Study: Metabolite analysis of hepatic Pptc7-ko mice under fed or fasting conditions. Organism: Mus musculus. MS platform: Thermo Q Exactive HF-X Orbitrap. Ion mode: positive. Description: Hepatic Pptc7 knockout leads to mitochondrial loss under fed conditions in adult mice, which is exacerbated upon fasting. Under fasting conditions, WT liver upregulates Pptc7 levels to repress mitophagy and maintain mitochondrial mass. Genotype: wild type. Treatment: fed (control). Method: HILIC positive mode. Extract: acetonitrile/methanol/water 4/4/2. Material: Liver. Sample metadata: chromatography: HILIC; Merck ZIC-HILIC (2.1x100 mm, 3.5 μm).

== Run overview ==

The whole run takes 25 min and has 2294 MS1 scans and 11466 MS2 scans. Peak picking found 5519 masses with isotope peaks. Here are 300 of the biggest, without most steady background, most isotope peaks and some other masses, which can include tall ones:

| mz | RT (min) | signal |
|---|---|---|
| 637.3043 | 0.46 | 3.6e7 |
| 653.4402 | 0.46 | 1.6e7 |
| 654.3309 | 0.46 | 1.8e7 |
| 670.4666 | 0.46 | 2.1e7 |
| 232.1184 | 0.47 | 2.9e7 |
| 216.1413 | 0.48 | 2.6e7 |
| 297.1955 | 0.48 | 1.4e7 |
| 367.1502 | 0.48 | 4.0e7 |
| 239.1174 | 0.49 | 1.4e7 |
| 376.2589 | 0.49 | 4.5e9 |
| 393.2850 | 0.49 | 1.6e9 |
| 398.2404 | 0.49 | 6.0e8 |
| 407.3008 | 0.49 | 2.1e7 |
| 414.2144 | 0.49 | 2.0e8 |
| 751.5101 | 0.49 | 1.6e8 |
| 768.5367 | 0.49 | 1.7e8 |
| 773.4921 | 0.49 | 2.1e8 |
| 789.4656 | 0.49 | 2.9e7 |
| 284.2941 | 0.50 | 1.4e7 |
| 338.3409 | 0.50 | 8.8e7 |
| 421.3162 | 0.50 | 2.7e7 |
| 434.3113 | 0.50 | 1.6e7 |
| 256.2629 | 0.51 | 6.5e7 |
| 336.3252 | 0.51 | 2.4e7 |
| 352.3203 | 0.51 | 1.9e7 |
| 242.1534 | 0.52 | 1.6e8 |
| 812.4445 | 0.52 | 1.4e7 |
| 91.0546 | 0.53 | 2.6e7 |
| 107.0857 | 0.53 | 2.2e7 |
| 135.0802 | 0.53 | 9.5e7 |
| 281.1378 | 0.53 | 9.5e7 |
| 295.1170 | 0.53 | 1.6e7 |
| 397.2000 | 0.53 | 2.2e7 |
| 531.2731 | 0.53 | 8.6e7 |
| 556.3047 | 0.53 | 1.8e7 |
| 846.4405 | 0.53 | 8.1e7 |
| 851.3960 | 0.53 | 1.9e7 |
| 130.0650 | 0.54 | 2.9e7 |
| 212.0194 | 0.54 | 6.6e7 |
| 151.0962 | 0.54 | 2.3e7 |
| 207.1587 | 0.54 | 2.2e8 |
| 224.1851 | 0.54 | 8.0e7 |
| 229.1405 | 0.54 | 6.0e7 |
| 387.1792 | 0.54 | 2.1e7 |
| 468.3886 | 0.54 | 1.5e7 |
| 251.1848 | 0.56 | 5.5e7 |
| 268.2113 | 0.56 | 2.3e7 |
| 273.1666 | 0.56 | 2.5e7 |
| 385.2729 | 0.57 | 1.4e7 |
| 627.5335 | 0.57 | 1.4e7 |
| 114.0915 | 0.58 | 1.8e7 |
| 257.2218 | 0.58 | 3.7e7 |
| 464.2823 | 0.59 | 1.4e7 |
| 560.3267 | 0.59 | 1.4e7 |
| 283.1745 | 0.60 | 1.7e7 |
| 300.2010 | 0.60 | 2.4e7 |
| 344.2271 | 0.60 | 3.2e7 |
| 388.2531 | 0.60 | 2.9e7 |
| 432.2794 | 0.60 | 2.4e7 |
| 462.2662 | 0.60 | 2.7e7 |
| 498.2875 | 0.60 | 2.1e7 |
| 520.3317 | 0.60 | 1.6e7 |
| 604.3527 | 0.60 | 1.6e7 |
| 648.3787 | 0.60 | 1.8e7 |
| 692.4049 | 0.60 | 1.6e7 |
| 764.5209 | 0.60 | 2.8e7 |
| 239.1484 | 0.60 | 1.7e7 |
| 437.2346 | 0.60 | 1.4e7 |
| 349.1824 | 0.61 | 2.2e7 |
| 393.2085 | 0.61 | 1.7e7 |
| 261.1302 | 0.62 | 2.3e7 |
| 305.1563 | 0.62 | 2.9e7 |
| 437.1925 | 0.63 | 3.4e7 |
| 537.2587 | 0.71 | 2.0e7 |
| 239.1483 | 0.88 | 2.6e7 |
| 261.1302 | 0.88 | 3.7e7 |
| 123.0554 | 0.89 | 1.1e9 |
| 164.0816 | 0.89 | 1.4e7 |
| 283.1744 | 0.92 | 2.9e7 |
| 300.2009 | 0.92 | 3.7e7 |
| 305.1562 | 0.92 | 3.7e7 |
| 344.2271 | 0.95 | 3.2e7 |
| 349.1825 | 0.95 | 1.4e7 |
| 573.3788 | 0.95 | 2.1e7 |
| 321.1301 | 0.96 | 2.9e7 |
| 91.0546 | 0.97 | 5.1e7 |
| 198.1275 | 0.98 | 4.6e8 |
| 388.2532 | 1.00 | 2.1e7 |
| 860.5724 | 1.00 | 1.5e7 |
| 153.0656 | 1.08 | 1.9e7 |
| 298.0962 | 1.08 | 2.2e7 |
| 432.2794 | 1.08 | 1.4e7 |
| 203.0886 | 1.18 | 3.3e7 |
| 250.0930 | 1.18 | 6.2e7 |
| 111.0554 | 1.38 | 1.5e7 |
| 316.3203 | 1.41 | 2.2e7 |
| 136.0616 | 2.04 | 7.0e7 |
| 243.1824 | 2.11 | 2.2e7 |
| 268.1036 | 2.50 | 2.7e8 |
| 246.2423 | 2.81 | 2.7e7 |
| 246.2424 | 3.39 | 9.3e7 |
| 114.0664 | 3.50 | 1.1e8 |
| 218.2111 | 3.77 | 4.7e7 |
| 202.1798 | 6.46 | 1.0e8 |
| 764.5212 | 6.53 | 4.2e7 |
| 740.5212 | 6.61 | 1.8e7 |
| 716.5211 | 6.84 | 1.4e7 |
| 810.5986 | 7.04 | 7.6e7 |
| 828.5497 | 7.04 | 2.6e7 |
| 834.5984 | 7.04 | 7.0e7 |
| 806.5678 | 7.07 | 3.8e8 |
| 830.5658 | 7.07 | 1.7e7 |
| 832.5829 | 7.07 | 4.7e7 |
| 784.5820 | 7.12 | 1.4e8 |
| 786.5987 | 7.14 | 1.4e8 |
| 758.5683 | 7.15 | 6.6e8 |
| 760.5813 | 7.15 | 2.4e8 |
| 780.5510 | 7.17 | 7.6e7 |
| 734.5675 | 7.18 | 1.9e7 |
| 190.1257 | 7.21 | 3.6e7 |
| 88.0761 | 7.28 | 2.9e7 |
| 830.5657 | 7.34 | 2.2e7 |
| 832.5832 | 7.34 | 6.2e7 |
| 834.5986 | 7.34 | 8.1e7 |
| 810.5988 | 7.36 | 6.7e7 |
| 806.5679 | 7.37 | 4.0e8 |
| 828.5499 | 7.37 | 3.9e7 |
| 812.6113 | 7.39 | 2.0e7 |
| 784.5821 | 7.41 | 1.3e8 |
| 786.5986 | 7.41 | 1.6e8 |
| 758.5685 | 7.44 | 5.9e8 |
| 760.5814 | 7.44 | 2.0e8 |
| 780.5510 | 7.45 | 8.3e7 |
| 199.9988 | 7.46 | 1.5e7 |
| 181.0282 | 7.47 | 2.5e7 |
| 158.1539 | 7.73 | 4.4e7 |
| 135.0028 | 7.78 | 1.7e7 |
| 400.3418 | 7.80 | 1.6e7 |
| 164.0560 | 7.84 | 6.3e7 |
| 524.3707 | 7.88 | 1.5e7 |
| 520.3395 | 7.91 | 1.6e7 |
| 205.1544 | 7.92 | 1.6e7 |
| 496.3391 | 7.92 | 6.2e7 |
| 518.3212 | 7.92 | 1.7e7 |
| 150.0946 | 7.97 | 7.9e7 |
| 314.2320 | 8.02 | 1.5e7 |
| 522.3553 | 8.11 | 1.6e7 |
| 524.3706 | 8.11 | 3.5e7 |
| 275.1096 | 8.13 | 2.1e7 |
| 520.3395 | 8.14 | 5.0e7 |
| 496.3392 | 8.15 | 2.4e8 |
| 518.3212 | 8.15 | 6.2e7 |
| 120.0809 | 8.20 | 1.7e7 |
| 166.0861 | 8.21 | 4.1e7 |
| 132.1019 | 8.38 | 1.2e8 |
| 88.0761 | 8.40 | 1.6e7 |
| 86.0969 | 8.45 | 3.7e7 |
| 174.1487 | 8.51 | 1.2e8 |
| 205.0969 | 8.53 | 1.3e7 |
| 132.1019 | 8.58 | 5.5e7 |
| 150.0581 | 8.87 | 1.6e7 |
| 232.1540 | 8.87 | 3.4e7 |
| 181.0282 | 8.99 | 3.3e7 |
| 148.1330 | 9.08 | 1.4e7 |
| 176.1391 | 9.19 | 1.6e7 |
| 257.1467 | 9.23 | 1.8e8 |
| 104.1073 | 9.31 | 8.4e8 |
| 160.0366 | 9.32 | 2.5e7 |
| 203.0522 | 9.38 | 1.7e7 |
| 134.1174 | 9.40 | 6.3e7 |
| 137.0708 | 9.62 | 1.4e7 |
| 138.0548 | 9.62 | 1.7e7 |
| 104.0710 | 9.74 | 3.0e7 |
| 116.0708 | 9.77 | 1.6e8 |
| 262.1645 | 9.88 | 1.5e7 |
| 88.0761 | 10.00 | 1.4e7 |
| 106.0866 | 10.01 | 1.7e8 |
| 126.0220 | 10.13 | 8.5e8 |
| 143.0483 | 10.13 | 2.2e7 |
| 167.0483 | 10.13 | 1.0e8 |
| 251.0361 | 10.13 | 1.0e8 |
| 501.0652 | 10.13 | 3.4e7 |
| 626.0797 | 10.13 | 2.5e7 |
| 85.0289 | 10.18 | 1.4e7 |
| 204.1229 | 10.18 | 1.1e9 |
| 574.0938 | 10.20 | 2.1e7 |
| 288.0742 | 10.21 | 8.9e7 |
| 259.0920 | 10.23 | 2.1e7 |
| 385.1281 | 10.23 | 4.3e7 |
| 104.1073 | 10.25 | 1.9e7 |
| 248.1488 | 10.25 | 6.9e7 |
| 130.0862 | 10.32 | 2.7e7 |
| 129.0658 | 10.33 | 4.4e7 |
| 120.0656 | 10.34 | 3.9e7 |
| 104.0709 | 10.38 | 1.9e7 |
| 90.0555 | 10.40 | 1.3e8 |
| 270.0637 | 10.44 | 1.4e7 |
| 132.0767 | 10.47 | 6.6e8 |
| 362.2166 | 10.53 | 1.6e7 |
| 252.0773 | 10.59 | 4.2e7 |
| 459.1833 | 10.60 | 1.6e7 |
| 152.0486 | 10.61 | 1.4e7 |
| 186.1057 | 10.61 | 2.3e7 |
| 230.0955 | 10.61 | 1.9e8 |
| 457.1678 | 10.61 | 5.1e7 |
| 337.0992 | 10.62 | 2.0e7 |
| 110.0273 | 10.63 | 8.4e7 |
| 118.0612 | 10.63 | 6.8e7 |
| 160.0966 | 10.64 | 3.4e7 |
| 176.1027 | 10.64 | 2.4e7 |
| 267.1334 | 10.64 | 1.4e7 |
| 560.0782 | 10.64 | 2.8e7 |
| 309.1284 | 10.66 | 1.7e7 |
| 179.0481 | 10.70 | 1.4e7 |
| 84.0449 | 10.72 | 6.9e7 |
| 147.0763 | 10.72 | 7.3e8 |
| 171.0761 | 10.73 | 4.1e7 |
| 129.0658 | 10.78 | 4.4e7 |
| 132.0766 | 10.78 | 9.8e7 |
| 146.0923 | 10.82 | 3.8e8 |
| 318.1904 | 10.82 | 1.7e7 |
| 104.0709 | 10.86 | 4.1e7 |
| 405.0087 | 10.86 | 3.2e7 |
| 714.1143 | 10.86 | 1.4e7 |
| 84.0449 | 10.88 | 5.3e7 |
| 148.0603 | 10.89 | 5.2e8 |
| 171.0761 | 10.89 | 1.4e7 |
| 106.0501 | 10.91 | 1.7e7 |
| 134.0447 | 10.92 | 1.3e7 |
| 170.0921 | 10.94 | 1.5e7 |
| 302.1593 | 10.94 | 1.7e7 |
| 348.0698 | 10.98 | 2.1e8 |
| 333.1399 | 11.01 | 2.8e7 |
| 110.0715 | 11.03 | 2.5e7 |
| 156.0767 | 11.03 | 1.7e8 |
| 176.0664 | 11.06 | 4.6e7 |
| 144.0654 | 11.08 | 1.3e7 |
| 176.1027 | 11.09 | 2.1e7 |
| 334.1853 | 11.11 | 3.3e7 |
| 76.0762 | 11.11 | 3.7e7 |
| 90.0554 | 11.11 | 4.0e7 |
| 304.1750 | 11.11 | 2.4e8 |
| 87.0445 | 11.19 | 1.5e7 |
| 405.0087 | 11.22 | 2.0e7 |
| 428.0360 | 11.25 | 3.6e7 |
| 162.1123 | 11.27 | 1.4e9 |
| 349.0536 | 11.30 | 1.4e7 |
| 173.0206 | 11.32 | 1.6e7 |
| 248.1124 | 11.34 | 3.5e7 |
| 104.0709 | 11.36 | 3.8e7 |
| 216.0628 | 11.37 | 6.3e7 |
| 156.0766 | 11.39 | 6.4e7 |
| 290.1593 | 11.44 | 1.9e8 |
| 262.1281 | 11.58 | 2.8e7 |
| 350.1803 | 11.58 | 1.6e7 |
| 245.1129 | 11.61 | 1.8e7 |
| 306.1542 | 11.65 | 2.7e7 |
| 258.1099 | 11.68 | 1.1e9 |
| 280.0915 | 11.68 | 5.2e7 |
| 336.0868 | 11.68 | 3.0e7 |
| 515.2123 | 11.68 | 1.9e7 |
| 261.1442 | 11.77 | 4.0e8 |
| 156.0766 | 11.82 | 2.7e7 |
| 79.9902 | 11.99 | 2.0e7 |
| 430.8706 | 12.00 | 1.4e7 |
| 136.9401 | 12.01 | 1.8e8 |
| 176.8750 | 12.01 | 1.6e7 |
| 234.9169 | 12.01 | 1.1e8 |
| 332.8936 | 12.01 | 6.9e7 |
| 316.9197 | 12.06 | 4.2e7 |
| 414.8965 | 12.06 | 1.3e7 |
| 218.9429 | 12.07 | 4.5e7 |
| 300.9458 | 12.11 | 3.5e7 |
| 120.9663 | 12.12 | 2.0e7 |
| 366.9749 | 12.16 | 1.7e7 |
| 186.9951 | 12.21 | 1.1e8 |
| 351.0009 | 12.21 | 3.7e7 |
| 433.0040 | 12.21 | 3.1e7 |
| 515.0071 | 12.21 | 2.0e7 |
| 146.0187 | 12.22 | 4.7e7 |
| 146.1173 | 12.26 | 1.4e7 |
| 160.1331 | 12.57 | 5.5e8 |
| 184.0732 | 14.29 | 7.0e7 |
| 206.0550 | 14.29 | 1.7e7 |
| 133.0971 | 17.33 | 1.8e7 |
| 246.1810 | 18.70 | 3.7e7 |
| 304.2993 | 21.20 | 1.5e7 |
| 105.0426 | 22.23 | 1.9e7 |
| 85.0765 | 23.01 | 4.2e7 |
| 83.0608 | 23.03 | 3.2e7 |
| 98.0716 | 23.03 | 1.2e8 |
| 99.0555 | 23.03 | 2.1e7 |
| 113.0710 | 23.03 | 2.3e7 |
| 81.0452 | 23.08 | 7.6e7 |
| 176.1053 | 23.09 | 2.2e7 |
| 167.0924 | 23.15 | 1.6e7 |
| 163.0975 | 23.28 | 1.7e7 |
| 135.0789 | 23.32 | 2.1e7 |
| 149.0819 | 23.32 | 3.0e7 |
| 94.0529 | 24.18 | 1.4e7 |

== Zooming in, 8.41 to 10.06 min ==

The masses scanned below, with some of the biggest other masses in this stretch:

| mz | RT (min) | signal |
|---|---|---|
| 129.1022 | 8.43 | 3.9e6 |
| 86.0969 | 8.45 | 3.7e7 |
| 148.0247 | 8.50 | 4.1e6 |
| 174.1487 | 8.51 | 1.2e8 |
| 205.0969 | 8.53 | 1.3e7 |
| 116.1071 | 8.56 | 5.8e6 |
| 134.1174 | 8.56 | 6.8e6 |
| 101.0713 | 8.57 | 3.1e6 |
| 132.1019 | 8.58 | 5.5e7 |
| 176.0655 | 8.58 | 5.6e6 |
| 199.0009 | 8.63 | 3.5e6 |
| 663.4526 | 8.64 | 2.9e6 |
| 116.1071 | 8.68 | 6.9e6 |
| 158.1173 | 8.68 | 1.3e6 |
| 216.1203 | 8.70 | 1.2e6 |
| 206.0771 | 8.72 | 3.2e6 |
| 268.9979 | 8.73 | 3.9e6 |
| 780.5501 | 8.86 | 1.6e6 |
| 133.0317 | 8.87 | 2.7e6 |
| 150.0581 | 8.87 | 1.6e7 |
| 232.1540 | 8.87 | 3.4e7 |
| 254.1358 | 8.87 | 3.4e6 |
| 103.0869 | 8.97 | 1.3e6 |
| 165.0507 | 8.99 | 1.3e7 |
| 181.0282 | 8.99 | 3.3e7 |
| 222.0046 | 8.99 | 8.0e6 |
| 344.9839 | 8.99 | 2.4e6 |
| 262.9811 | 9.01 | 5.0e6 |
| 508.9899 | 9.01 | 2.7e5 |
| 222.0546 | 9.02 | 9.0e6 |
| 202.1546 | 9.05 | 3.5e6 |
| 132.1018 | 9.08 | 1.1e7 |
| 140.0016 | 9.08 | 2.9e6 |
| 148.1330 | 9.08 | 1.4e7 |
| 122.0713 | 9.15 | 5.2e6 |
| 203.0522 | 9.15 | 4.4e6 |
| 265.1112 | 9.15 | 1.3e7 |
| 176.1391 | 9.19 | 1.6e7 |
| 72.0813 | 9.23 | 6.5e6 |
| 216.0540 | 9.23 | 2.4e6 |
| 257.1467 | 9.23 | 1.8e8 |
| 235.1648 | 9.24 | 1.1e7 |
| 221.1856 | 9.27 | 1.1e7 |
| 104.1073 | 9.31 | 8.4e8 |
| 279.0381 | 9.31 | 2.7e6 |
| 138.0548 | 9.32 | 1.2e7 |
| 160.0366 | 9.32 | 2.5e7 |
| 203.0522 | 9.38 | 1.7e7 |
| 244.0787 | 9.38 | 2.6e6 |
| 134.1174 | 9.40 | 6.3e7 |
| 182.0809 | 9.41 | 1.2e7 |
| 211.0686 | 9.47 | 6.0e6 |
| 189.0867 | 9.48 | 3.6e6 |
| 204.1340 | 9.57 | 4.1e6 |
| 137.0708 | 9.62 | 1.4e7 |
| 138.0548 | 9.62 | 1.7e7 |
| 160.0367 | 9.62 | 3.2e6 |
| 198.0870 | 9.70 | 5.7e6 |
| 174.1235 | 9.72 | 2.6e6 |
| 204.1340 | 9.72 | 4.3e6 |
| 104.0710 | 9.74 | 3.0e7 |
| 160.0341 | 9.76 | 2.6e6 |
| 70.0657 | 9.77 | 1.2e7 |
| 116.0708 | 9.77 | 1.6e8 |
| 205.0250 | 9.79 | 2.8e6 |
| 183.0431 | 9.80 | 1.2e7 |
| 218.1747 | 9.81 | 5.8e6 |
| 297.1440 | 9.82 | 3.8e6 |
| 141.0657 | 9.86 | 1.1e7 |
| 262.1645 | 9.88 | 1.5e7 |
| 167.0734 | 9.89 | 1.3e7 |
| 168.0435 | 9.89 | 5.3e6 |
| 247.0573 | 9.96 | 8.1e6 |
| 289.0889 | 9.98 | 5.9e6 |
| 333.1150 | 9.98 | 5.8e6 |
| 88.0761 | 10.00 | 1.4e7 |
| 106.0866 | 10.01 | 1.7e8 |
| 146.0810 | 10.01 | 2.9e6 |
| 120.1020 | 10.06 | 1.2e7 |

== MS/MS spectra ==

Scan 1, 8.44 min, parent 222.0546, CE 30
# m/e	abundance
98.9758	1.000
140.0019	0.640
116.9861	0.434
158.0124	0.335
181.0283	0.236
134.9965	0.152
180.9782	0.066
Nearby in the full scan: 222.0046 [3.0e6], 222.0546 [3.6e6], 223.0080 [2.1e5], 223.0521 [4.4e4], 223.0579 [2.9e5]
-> Probably not a sample metabolite as such: calcium adduct ion, CaC8H12N3O2+. Confidence 0.70.

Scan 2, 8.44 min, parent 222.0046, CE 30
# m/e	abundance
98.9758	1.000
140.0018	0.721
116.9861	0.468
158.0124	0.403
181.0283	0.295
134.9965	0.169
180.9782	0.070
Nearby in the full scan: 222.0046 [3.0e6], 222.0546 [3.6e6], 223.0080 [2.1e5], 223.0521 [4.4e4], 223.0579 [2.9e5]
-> Probably not a sample metabolite as such: calcium adduct ion, CaC6H9NO4Na+. Confidence 0.94. The spectrum may be mixed.

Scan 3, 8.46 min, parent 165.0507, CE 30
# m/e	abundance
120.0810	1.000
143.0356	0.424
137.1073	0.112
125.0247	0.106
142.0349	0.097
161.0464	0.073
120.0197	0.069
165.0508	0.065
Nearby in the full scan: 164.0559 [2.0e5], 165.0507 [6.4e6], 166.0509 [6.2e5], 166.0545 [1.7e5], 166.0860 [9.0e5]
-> Unassigned.

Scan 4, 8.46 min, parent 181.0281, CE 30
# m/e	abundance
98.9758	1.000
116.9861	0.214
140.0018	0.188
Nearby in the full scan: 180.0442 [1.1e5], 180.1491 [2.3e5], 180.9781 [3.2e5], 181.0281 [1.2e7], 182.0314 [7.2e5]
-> Probably not a sample metabolite as such: calcium adduct ion, CaC6H9N2O2+. Confidence 0.89.

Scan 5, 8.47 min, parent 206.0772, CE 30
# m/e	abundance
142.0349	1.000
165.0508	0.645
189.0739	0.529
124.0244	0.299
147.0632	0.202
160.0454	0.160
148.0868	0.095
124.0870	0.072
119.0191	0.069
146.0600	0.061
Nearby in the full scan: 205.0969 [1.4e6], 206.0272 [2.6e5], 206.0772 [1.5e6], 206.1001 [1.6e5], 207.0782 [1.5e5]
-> Probably not a sample metabolite as such: magnesium adduct ion, MgC8H12N3O2+. This scan alone may not settle the call. Confidence 0.74.

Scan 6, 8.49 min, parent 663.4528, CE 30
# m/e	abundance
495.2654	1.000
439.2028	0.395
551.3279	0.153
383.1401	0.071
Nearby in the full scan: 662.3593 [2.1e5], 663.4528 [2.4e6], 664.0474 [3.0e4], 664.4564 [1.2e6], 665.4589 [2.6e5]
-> Tris(2,4-di-tert-butylphenyl)phosphate, C42H63O4P, [M+H]+, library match (level 2). SMILES CC(C)(C)c1ccc(OP(=O)(Oc2ccc(C(C)(C)C)cc2C(C)(C)C)Oc2ccc(C(C)(C)C)cc2C(C)(C)C)c(C(C)(C)C)c1. Belongs to Organic phosphoric acids and derivatives.
Peaks:
- 383.1401 C22H24O4P+
- 439.2028 C26H32O4P+
- 495.2654 C30H40O4P+ loss of C12H24
- 551.3279 C34H48O4P+ loss of C8H16

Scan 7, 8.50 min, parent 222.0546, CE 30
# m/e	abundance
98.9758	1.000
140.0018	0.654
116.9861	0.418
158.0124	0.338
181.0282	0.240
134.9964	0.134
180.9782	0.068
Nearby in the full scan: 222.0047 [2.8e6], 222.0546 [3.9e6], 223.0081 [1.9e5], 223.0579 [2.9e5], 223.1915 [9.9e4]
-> Probably not a sample metabolite as such: calcium adduct ion, CaC8H12N3O2+. Confidence 0.70.

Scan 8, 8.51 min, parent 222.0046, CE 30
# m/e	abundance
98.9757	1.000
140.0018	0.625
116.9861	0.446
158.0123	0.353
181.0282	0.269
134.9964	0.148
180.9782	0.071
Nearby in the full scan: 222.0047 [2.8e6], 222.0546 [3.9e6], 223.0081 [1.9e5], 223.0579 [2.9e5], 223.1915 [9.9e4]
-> Probably not a sample metabolite as such: calcium adduct ion, CaC6H9NO4Na+. Confidence 0.94. The spectrum may be mixed.

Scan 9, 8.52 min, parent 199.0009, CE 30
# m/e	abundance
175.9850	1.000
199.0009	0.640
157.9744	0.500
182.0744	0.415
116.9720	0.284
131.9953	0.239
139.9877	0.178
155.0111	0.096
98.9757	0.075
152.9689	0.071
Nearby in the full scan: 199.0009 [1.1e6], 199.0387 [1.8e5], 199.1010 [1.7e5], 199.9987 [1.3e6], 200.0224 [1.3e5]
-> Likely inorganic or metal-containing ion. Confidence 0.80.

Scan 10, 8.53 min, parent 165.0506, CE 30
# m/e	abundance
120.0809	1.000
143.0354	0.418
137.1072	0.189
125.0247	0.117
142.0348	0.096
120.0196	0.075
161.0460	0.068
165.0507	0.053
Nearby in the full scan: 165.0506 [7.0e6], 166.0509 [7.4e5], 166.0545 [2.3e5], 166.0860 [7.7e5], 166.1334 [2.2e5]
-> No annotation.

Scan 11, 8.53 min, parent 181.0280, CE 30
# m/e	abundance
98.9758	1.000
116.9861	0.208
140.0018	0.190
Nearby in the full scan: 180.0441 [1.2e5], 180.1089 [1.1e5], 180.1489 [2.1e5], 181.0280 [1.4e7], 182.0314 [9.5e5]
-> Probably not a sample metabolite as such: calcium adduct ion, CaC6H9N2O2+. Confidence 0.89.

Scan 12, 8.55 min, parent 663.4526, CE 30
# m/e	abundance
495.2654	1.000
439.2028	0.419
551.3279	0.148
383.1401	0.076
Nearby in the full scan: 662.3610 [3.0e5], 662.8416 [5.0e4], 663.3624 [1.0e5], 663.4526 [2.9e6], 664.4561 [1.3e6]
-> Tentatively Tris(2,4-di-tert-butylphenyl)phosphate, CC(C)(C)c1ccc(OP(=O)(Oc2ccc(C(C)(C)C)cc2C(C)(C)C)Oc2ccc(C(C)(C)C)cc2C(C)(C)C)c(C(C)(C)C)c1 (C42H63O4P, [M+H]+). Confidence 0.51. Class: Organic phosphoric acids and derivatives.
Chance of each structure for C42H63O4P [M+H]+:
- Tris(2,4-di-tert-butylphenyl)phosphate, CC(C)(C)c1ccc(OP(=O)(Oc2ccc(C(C)(C)C)cc2C(C)(C)C)Oc2ccc(C(C)(C)C)cc2C(C)(C)C)c(C(C)(C)C)c1, p=51%
- tris(3,5-ditert-butylphenyl) phosphate, CC(C)(C)c1cc(OP(=O)(Oc2cc(C(C)(C)C)cc(C(C)(C)C)c2)Oc2cc(C(C)(C)C)cc(C(C)(C)C)c2)cc(C(C)(C)C)c1, p=4%
- not listed, p=45%
Peaks:
- 383.1401 C22H24O4P+
- 439.2028 C26H32O4P+
- 495.2654 C30H40O4P+ loss of C12H24
- 551.3279 C34H48O4P+ loss of C8H16

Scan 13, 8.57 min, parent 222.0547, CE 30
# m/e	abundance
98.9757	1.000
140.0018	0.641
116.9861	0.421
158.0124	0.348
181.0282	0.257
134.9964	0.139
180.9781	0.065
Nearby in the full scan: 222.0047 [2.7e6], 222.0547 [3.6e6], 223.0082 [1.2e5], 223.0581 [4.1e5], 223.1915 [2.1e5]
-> Probably not a sample metabolite as such: calcium adduct ion, CaC8H12N3O2+. Confidence 0.70.

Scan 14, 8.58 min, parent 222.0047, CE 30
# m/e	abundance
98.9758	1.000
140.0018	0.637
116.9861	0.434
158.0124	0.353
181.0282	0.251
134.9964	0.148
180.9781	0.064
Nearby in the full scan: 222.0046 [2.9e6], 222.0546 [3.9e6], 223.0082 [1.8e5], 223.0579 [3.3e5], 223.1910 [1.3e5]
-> Probably not a sample metabolite as such: calcium adduct ion, CaC6H9NO4Na+. Confidence 0.94. The spectrum may be mixed.

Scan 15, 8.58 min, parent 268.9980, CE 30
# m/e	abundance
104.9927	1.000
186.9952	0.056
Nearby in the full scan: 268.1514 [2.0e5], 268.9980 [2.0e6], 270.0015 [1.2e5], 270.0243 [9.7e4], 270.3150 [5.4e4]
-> Probably not a sample metabolite as such: salt cluster ion, C6H9O6Na4+. This scan alone may not settle the call. Confidence 0.95.

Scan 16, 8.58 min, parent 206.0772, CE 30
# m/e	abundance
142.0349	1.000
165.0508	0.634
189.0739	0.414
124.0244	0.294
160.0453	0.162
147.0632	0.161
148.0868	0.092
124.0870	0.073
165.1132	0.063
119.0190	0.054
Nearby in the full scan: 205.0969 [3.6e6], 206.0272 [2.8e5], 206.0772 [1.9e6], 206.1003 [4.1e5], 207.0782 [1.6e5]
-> Probably not a sample metabolite as such: magnesium adduct ion, MgC8H12N3O2+. This scan alone may not settle the call. Confidence 0.74.

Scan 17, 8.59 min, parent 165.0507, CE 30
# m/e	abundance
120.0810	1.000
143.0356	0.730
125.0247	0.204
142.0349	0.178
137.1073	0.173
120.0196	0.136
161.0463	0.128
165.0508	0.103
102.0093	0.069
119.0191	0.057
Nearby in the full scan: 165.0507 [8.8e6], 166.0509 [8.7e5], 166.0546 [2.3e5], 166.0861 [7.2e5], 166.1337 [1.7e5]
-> Ion formula probably C5H13N2S2+. Another ion of the same compound would help confirm this. Some main peaks are unassigned, so the spectrum may be mixed.

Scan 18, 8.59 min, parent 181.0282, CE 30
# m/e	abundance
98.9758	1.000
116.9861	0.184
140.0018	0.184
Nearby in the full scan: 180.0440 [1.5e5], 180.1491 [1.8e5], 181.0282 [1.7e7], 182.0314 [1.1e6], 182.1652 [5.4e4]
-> Probably not a sample metabolite as such: calcium adduct ion, CaC6H9N2O2+. Confidence 0.89.

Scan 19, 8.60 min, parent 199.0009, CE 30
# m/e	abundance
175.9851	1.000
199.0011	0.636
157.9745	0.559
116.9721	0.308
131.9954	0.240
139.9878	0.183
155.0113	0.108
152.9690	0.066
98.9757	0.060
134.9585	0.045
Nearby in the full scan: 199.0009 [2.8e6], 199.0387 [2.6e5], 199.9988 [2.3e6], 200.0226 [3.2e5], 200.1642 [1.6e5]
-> Likely inorganic or metal-containing ion. Confidence 0.80.

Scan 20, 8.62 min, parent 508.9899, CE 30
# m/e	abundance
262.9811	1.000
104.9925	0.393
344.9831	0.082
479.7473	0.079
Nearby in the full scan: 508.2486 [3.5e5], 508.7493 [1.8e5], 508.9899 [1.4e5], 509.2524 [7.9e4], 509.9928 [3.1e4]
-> Likely inorganic or metal-containing ion. Confidence 0.80. The spectrum may be mixed.

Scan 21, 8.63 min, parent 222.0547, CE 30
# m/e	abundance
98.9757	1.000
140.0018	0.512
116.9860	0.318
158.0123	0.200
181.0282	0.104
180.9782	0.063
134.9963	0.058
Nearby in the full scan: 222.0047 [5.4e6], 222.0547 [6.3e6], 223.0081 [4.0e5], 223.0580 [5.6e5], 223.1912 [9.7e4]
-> Probably not a sample metabolite as such: calcium adduct ion, CaC8H12N3O2+. Confidence 0.70.

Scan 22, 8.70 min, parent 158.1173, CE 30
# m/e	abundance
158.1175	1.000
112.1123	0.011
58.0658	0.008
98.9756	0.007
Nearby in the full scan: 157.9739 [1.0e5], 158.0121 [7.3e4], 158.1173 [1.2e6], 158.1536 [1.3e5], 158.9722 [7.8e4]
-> Composition C8H16NO2+; not identified further. Confidence 0.99.
Peaks:
- 58.0658 C3H8N+ loss of C5H8O2
- 112.1123 C7H14N+ loss of CH2O2
- 158.1175 C8H16NO2+ (precursor)

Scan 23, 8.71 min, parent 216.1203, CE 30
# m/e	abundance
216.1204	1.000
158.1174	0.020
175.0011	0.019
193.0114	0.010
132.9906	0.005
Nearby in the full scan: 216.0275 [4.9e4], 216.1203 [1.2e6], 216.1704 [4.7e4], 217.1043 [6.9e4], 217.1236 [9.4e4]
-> Composition C8H19NNaO4+; not identified further. Another ion of the same compound would help confirm this.

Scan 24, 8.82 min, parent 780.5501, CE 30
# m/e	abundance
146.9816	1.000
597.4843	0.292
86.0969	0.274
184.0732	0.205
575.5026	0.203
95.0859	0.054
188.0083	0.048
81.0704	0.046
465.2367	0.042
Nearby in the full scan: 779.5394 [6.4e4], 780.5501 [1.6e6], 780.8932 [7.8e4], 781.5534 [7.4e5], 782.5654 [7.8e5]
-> Ion C42H80NNaO8P+, likely [M+Na]+ of C42H80NO8P; structure open. Confidence 0.82. Class: Glycerophospholipids.
Peaks:
- 81.0704 C6H9+
- 86.0969 C5H12N+
- 95.0859 C7H11+
- 146.9816 C2H5NaO4P+
- 188.0083 C4H8NNaO4P+
- 465.2367 C23H39NaO6P+

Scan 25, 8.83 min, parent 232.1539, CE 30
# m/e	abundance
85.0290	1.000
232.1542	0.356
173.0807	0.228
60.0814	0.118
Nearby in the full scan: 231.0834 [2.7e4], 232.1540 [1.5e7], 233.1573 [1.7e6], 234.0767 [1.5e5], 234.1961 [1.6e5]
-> [M]+ of CAR 4:0, C11H22NO4; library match, given at the level the spectrum supports. Compound class: acylcarnitine.
Peaks:
- 60.0814 C3H10N+ loss of C8H12O4
- 85.0290 C4H5O2+ loss of C7H17NO2
- 173.0807 C8H13O4+ loss of C3H9N
- 232.1542 C11H22NO4+ (precursor)

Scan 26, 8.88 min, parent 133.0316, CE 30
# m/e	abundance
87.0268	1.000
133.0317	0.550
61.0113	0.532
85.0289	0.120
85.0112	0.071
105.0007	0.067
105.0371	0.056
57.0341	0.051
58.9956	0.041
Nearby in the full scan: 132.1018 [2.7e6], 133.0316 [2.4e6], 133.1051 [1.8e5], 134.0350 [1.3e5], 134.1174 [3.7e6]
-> Ion C5H9O2S+, likely [M+H]+ of C5H8O2S; structure open. Confidence 0.93. Class: Lactones.
Chance of each structure for C5H8O2S [M+H]+:
- 3-methylsulfanyloxolan-2-one, CSC1CCOC1=O, p=42%
- not listed, p=58%
Peaks:
- 57.0341 C3H5O+ loss of C2H4OS
- 58.9956 C2H3S+ loss of C3H6O2
- 61.0113 C2H5S+ loss of C3H4O2
- 85.0112 C4H5S+ loss of CH4O2
- 85.0289 C4H5O2+ loss of CH4S
- 87.0268 C4H7S+ loss of CH2O2
- 105.0007 C3H5O2S+ loss of C2H4
- 105.0371 C4H9OS+ loss of CO
- 133.0317 C5H9O2S+ (precursor)

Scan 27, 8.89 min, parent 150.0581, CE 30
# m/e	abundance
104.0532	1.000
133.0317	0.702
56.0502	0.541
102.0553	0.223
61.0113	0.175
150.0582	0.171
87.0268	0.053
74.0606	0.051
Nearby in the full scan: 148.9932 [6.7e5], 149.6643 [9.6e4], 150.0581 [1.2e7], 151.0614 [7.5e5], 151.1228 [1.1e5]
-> C5H11NO2S, seen as [M+H]+. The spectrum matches Methionine, CSCCC(N)C(=O)O (MSI level 2). (Carboxylic acids and derivatives).
Peaks:
- 56.0502 C3H6N+ loss of C2H6O2S
- 61.0113 C2H5S+ loss of C3H7NO2
- 74.0606 C3H8NO+ loss of C2H4OS
- 87.0268 C4H7S+ loss of CH5NO2
- 102.0553 C4H8NO2+ loss of CH4S
- 104.0532 C4H10NS+ loss of CH2O2
- 133.0317 C5H9O2S+ loss of NH3
- 150.0582 C5H12NO2S+ (precursor)

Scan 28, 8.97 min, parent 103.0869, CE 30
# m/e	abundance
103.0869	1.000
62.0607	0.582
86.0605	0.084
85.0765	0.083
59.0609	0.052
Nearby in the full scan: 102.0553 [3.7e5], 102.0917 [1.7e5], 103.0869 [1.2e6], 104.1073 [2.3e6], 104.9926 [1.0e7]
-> Composition C4H11N2O+; not identified further. Confidence 1.00. Class: Organonitrogen compounds.
Peaks:
- 59.0609 C2H7N2+ loss of C2H4O
- 62.0607 C2H8NO+ loss of C2H3N
- 85.0765 C4H9N2+ loss of H2O
- 86.0605 C4H8NO+ loss of NH3
- 103.0869 C4H11N2O+ (precursor)

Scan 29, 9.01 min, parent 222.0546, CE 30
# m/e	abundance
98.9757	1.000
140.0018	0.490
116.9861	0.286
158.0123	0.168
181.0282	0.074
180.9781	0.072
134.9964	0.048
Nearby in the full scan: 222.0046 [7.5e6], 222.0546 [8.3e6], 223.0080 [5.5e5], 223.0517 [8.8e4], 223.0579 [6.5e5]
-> Probably not a sample metabolite as such: calcium adduct ion, CaC8H12N3O2+. Confidence 0.70.

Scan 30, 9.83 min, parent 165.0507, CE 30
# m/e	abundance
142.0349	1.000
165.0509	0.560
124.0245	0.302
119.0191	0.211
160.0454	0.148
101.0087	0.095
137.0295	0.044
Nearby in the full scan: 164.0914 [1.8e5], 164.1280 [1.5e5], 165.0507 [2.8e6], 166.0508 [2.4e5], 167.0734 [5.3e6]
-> Probably not a sample metabolite as such: magnesium adduct ion, MgC6H9N2O2+. Confidence 0.94.

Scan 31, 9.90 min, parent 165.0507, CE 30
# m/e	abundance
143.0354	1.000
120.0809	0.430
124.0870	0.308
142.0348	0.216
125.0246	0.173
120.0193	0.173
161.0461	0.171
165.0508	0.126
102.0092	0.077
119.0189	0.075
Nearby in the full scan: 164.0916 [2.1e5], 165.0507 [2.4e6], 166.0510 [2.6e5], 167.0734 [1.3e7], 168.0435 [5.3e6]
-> Probably not a sample metabolite as such: magnesium adduct ion, MgC6H9N2O2+. This scan alone may not settle the call. Confidence 0.92.

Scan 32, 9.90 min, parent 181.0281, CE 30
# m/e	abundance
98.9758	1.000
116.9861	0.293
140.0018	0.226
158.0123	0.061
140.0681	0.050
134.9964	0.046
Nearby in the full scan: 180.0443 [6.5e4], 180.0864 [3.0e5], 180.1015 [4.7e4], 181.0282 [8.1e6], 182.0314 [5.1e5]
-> Probably not a sample metabolite as such: calcium adduct ion, CaC6H9N2O2+. Confidence 0.89.

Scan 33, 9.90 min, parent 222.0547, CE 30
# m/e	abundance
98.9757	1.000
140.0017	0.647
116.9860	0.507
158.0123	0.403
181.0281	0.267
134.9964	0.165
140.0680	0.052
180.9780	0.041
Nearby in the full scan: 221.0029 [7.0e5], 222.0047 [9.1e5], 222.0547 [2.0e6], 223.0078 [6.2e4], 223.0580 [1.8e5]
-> Probably not a sample metabolite as such: calcium adduct ion, CaC8H12N3O2+. Confidence 0.70.

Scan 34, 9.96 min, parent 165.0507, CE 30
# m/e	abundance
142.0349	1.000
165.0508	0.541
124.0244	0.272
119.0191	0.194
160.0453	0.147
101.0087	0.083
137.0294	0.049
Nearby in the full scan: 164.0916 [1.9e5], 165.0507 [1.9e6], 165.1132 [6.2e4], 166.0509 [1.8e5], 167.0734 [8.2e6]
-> Probably not a sample metabolite as such: magnesium adduct ion, MgC6H9N2O2+. Confidence 0.94.

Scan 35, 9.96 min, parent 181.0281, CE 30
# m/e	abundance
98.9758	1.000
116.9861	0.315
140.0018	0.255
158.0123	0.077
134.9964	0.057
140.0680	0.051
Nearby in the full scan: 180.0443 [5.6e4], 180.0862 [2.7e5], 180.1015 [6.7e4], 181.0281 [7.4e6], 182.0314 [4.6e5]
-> Probably not a sample metabolite as such: calcium adduct ion, CaC6H9N2O2+. Confidence 0.89.

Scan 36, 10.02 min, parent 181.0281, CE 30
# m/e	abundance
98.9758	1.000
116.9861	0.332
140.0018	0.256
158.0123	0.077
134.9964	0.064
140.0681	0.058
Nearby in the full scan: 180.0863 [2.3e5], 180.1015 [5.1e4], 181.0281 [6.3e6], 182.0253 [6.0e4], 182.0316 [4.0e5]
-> Probably not a sample metabolite as such: calcium adduct ion, CaC6H9N2O2+. Confidence 0.89.

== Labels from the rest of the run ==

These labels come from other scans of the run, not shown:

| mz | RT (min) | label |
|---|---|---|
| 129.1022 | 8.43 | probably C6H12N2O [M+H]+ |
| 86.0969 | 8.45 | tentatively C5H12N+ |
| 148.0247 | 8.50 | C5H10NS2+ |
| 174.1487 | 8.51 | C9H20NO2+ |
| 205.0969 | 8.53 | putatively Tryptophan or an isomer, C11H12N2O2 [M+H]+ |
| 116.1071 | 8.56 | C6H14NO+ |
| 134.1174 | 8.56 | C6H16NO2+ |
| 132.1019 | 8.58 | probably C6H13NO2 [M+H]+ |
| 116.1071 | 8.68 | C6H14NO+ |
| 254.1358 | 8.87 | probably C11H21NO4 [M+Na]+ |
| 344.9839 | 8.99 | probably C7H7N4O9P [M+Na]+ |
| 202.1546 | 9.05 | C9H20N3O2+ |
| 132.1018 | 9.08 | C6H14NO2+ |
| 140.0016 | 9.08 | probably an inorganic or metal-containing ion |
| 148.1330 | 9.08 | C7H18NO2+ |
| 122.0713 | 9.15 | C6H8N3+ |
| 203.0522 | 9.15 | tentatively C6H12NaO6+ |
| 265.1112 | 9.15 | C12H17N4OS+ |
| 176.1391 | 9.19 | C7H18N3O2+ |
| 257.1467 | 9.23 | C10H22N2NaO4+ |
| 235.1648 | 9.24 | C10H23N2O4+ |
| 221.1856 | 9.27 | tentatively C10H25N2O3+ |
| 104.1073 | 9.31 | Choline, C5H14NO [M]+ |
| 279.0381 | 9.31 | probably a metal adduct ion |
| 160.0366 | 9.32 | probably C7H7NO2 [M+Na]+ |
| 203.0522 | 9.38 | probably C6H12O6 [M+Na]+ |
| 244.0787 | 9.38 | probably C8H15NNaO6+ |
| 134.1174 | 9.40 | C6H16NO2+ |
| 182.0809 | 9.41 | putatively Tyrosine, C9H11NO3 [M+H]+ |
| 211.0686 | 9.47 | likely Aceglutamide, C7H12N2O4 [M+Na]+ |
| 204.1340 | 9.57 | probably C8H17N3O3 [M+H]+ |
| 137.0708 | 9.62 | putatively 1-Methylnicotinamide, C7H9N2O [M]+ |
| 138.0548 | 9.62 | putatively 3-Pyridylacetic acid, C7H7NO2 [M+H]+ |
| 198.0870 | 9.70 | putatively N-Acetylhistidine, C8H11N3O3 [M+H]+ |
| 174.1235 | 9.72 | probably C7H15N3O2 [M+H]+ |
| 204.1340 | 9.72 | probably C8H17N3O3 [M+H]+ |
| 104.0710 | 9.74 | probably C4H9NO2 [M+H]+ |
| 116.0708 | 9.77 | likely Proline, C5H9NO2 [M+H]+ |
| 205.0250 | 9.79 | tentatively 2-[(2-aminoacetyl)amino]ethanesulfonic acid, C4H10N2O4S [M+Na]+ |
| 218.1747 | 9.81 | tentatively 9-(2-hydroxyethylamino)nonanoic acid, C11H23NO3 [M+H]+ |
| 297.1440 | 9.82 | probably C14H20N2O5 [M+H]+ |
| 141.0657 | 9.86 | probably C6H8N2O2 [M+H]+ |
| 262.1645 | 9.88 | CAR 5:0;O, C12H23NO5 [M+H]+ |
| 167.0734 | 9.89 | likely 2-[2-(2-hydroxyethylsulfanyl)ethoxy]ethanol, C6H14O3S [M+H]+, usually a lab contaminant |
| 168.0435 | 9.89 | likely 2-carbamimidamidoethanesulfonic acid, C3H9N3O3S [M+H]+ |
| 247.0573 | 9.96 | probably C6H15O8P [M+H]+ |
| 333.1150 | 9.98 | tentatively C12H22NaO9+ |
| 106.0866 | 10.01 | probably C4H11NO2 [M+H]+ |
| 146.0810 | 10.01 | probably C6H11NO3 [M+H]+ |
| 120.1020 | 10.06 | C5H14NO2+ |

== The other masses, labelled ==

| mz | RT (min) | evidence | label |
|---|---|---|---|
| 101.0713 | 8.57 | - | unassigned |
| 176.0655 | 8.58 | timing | probably [M+2Na-H]+ of the molecule that gives 132.1019 (C6H13NO2) |
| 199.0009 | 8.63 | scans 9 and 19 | probably an inorganic or metal-containing ion |
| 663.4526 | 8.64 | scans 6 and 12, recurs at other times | putatively Tris(2,4-di-tert-butylphenyl)phosphate, C42H63O4P [M+H]+, usually a lab contaminant (perhaps background, or a peak's tail) |
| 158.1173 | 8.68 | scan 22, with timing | C8H16NO2+, probably an in-source fragment of the molecule that gives 216.1203 (C8H19NNaO4+) |
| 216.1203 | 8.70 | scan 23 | probably C8H19NNaO4+ |
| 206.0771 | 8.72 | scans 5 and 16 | probably a magnesium adduct ion |
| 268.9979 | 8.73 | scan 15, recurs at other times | probably a salt cluster ion (perhaps background, or a peak's tail) |
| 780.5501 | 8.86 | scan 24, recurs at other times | probably C42H80NO8P [M+Na]+ (perhaps background, or a peak's tail) |
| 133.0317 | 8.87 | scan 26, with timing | probably [M+H-NH3]+ of the molecule that gives 150.0581 (putatively Methionine) |
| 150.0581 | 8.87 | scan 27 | putatively Methionine, C5H11NO2S [M+H]+ |
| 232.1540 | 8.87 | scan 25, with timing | putatively CAR 4:0, C11H22NO4 [M]+, though it may just be [M+H]+ of the molecule that gives 254.1358 (C11H21NO4) |
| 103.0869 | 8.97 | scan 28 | C4H11N2O+ |
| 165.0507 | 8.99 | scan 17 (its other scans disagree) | tentatively C5H13N2S2+ (the spectrum may be mixed) |
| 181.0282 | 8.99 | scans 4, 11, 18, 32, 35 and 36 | probably a calcium adduct ion |
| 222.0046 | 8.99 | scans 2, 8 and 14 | probably a calcium adduct ion |
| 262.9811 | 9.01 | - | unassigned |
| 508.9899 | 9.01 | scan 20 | probably an inorganic or metal-containing ion |
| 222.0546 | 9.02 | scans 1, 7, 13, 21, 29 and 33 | probably a calcium adduct ion |
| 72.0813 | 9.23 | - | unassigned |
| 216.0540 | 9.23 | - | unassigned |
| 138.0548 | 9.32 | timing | probably [M+H]+ of the molecule that gives 160.0366 (C7H7NO2) |
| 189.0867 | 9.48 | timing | probably [M+H]+ of the molecule that gives 211.0686 (likely Aceglutamide) |
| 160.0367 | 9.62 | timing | probably [M+Na]+ of the molecule that gives 138.0548 (putatively 3-Pyridylacetic acid) |
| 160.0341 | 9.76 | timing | probably [M+2Na-H]+ of the molecule that gives 116.0708 (likely Proline) |
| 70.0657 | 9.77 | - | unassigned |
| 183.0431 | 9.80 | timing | probably [M+H]+ of the molecule that gives 205.0250 (tentatively 2-[(2-aminoacetyl)amino]ethanesulfonic acid) |
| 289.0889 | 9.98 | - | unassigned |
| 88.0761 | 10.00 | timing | probably [M+H-H2O]+ of the molecule that gives 106.0866 (C4H11NO2) |

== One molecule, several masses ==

- At 8.58 min, 2 masses probably come from one molecule, C6H13NO2: 132.1019 [M+H]+ and 176.0655 [M+2Na-H]+.
- At 8.87 min, 2 masses probably come from one molecule, putatively Methionine (C5H11NO2S): 150.0581 [M+H]+ and 133.0317 [M+H-NH3]+.
- At 9.32 min, 2 masses probably come from one molecule, C7H7NO2: 160.0366 [M+Na]+ and 138.0548 [M+H]+.
- At 9.47 min, 2 masses probably come from one molecule, likely Aceglutamide (C7H12N2O4): 211.0686 [M+Na]+ and 189.0867 [M+H]+.
- At 9.62 min, 2 masses probably come from one molecule, putatively 3-Pyridylacetic acid (C7H7NO2): 138.0548 [M+H]+ and 160.0367 [M+Na]+.
- At 9.77 min, 2 masses probably come from one molecule, likely Proline (C5H9NO2): 116.0708 [M+H]+ and 160.0341 [M+2Na-H]+.
- At 9.79 min, 2 masses probably come from one molecule, tentatively 2-[(2-aminoacetyl)amino]ethanesulfonic acid (C4H10N2O4S): 205.0250 [M+Na]+ and 183.0431 [M+H]+.
- At 10.01 min, 2 masses probably come from one molecule, C4H11NO2: 106.0866 [M+H]+ and 88.0761 [M+H-H2O]+.